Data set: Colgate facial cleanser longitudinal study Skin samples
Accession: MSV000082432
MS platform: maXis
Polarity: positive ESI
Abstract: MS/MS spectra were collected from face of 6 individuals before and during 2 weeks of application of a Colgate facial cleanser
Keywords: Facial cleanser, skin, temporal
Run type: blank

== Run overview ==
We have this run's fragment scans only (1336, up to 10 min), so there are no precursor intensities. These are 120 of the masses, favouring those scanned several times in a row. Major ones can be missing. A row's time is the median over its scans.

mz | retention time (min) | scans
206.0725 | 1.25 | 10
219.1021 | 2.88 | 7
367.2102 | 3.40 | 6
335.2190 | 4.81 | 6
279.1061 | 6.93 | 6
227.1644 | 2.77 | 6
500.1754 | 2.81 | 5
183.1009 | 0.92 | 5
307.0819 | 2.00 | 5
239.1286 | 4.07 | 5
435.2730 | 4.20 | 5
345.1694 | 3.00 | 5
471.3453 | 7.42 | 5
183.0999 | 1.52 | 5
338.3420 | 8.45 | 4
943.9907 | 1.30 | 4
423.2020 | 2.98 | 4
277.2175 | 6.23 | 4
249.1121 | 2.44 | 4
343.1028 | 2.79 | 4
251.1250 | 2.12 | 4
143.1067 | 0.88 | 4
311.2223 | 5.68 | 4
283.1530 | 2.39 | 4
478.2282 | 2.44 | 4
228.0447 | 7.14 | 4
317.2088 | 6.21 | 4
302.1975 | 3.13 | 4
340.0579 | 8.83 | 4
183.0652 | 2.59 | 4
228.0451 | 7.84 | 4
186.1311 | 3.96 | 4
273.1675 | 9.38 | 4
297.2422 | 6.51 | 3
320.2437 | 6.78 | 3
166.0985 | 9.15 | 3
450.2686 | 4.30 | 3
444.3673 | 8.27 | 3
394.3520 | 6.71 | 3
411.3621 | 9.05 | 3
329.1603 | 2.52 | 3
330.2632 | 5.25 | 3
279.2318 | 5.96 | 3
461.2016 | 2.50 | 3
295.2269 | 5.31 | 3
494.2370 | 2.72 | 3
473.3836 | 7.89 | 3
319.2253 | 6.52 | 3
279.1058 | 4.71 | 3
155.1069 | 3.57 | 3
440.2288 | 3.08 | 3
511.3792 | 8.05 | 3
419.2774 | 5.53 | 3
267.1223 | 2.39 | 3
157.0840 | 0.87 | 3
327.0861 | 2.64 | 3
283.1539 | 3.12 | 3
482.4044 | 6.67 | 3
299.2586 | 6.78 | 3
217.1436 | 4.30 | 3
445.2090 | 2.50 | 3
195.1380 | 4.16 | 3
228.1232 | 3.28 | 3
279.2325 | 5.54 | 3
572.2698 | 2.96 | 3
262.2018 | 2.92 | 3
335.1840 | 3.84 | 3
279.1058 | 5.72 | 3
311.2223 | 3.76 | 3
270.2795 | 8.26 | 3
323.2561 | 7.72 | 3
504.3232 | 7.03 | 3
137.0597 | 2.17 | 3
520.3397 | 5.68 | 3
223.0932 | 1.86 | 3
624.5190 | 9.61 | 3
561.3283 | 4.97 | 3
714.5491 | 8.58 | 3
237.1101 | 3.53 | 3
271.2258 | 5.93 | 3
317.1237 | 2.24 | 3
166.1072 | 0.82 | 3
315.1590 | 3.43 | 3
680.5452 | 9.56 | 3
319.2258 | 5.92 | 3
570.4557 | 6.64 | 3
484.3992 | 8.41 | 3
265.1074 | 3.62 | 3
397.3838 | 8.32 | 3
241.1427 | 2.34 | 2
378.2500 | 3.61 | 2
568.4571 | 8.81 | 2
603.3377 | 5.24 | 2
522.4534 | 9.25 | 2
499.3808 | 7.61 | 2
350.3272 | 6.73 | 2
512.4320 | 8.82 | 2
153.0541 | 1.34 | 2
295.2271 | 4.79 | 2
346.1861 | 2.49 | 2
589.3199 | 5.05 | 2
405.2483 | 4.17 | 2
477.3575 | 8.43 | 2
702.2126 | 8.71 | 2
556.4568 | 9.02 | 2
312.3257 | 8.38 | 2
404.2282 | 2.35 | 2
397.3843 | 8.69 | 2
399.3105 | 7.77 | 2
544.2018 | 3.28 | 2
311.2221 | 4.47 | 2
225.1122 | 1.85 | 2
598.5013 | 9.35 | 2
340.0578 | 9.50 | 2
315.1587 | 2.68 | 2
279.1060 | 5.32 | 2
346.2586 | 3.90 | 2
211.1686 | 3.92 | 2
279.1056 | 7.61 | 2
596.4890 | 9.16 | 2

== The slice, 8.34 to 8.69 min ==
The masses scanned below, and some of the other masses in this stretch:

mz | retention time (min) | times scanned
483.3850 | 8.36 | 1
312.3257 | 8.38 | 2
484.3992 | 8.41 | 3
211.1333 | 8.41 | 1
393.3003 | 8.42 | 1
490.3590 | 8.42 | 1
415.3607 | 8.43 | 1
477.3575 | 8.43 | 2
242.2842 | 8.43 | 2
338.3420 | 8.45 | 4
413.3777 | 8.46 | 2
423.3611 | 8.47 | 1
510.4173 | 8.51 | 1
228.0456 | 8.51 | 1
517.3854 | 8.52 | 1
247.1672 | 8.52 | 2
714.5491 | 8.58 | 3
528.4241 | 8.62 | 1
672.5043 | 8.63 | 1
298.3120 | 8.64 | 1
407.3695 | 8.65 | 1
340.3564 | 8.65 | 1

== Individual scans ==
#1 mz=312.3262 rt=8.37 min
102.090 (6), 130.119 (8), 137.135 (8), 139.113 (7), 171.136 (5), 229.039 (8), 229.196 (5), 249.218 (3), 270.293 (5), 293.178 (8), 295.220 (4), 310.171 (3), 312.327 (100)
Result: Tentative composition C20H42NO+. This scan alone may not settle the call.

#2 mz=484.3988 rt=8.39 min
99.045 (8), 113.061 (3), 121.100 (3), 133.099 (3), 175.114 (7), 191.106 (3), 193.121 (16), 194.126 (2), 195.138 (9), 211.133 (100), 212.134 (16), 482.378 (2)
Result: Ion C28H54NO5+, likely [M+NH4]+ of C28H50O5; structure open.
Annotated peaks:
  99.045 = C5H7O2+
  193.121 = C12H17O2+
  195.138 = C12H19O2+
  211.133 = C12H19O3+

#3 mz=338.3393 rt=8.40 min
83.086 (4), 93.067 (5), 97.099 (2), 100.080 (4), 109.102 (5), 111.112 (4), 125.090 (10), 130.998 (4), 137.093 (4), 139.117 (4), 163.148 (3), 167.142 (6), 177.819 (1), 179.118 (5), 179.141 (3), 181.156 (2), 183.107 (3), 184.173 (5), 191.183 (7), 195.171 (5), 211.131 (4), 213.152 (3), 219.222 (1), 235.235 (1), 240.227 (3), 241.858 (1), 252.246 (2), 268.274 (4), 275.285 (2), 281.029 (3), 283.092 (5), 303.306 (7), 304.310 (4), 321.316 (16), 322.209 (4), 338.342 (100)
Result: Tentative composition C22H44NO+.

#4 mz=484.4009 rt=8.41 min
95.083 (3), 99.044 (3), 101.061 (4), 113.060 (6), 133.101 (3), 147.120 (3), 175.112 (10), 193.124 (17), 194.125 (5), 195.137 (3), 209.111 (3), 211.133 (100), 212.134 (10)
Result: Ion C28H54NO5+, likely [M+NH4]+ of C28H50O5; structure open.
Annotated peaks:
  113.060 = C6H9O2+
  175.112 = C12H15O+
  211.133 = C12H19O3+

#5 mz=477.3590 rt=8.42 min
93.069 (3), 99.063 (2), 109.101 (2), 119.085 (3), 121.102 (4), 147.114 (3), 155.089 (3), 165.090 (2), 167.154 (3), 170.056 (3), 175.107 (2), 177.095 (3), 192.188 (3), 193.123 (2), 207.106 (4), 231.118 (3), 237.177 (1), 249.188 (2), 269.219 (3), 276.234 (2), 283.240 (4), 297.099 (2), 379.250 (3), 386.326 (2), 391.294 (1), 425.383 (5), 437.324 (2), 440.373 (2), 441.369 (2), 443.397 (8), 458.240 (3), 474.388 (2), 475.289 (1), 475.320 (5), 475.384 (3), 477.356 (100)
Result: Small ions: 167.154 C10H19N2+, 121.102 C9H13+, 109.101 C8H13+.

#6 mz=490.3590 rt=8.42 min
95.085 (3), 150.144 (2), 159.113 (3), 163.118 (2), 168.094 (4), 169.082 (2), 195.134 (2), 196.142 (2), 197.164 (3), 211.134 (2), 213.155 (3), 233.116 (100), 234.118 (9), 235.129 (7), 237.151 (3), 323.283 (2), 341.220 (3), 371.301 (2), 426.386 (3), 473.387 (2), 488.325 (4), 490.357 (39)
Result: Tentative composition C30H49O5+. What was isolated is the M+1 isotope of that ion.

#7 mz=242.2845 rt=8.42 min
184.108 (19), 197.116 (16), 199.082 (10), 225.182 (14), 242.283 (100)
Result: Tentative composition C16H36N+.

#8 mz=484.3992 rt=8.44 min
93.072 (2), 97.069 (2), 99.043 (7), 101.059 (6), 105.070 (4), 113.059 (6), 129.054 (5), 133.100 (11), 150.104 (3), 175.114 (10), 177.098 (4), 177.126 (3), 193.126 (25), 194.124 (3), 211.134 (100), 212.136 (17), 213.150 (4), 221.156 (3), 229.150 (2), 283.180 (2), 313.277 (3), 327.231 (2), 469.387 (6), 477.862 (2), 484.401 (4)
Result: Ion C28H54NO5+, likely [M+NH4]+ of C28H50O5; structure open.
Annotated peaks:
  99.043 = C5H7O2+
  101.059 = C5H9O2+
  113.059 = C6H9O2+
  129.054 = C6H9O3+
  133.100 = C10H13+
  211.134 = C12H19O3+
  484.401 = precursor

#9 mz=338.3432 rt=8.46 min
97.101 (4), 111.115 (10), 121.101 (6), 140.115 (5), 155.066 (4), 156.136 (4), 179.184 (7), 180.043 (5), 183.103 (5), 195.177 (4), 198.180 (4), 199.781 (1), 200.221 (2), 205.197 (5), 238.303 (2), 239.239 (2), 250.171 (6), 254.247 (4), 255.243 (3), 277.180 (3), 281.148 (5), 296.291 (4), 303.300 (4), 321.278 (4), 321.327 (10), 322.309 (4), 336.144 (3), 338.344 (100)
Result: Ion formula C22H44NO+; adduct and structure open. This scan alone may not settle the call.

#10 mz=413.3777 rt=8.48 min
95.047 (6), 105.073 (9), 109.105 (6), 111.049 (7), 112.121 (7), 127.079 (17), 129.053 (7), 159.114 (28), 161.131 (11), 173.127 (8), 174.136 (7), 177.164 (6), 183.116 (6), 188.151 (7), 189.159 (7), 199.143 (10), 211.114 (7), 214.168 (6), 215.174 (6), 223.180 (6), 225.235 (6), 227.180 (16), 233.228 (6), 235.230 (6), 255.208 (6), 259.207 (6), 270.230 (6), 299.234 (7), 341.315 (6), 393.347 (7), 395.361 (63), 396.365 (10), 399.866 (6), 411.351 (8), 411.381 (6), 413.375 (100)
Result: Tentative composition C29H49O+.

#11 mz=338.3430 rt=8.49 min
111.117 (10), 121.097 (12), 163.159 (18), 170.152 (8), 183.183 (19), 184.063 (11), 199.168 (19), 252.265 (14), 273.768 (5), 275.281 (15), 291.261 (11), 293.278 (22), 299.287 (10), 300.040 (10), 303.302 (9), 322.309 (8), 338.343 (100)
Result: Ion formula C22H44NO+; adduct and structure open. This scan alone may not settle the call. Some main peaks are unassigned, so the spectrum may be mixed.

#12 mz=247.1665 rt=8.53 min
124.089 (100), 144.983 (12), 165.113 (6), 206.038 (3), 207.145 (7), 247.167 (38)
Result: Ion formula C12H19N6+; adduct and structure open. This scan alone may not settle the call. Some main peaks are unassigned, so the spectrum may be mixed.

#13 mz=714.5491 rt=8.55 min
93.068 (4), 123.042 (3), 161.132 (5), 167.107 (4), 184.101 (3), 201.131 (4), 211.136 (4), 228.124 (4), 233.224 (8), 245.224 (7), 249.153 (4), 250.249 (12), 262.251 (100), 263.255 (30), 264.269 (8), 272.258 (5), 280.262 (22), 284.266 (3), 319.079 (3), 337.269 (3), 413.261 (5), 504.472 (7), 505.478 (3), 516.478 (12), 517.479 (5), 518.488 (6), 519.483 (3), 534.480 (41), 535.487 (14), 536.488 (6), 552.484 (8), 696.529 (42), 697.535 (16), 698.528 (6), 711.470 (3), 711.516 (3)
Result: A weak lead: HexCer 34:2;O3, C40H75NO9, [M+H]+.
Annotated peaks:
  161.132 = C12H17+
  245.224 = C18H29+
  262.251 = C18H32N+
  264.269 = C18H34N+
  272.258 = C16H34NO2+
  280.262 = C18H34NO+
  516.478 = C34H62NO2+
  535.487 = C38H63O+

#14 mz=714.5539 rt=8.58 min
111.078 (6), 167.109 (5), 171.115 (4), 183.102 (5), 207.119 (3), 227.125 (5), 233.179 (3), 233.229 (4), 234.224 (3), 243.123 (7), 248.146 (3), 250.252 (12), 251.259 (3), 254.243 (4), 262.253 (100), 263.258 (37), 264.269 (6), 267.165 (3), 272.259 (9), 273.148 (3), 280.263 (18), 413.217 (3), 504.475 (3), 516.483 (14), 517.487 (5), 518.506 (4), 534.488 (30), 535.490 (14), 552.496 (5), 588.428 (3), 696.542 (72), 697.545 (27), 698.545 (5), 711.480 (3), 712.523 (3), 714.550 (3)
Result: A weak lead: HexCer 34:2;O3, C40H75NO9, [M+H]+.
Annotated peaks:
  183.102 = C10H15O3+
  243.123 = C12H19O5+
  250.252 = C17H32N+
  262.253 = C18H32N+
  264.269 = C18H34N+
  272.259 = C16H34NO2+
  280.263 = C18H34NO+
  534.488 = C34H64NO3+
  552.496 = C34H66NO4+
  696.542 = C40H74NO8+ (loss of H2O)
  714.550 = precursor

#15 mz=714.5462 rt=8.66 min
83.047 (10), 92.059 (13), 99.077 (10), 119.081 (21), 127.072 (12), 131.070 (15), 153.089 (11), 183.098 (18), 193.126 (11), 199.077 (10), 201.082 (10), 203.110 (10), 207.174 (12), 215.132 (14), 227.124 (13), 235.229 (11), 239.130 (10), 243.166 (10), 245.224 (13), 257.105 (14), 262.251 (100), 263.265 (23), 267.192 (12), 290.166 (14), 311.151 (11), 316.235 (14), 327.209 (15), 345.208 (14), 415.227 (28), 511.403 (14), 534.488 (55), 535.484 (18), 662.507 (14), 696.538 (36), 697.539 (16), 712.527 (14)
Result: A weak lead: HexCer 34:2;O3, C40H75NO9, [M+H]+. This scan alone may not settle the call.
Annotated peaks:
  131.070 = C6H11O3+
  207.174 = C14H23O+
  245.224 = C18H29+
  262.251 = C18H32N+
  327.209 = C25H27+
  534.488 = C34H64NO3+
  535.484 = C38H63O+
  696.538 = C40H74NO8+ (loss of H2O)

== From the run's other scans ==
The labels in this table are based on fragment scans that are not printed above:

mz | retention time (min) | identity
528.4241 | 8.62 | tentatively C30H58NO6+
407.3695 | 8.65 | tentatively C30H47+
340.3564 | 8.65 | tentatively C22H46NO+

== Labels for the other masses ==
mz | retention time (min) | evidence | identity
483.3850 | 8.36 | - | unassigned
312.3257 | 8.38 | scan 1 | tentatively C20H42NO+
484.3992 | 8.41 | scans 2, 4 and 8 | probably C28H50O5 [M+NH4]+
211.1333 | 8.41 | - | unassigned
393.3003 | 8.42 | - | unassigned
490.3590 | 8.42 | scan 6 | perhaps an isotope peak of C30H49O5+
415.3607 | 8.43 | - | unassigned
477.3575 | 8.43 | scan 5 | unassigned
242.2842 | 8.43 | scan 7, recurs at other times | tentatively C16H36N+ (perhaps background, or a peak's tail)
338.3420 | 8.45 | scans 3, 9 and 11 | tentatively C22H44NO+
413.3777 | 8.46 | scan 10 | tentatively C29H49O+
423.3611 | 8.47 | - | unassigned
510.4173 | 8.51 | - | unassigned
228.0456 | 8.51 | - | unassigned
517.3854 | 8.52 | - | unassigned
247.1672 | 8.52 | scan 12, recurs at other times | probably C12H19N6+ (the spectrum may be mixed) (perhaps background, or a peak's tail)
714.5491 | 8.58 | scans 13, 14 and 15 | tentatively HexCer 34:2;O3, C40H75NO9 [M+H]+
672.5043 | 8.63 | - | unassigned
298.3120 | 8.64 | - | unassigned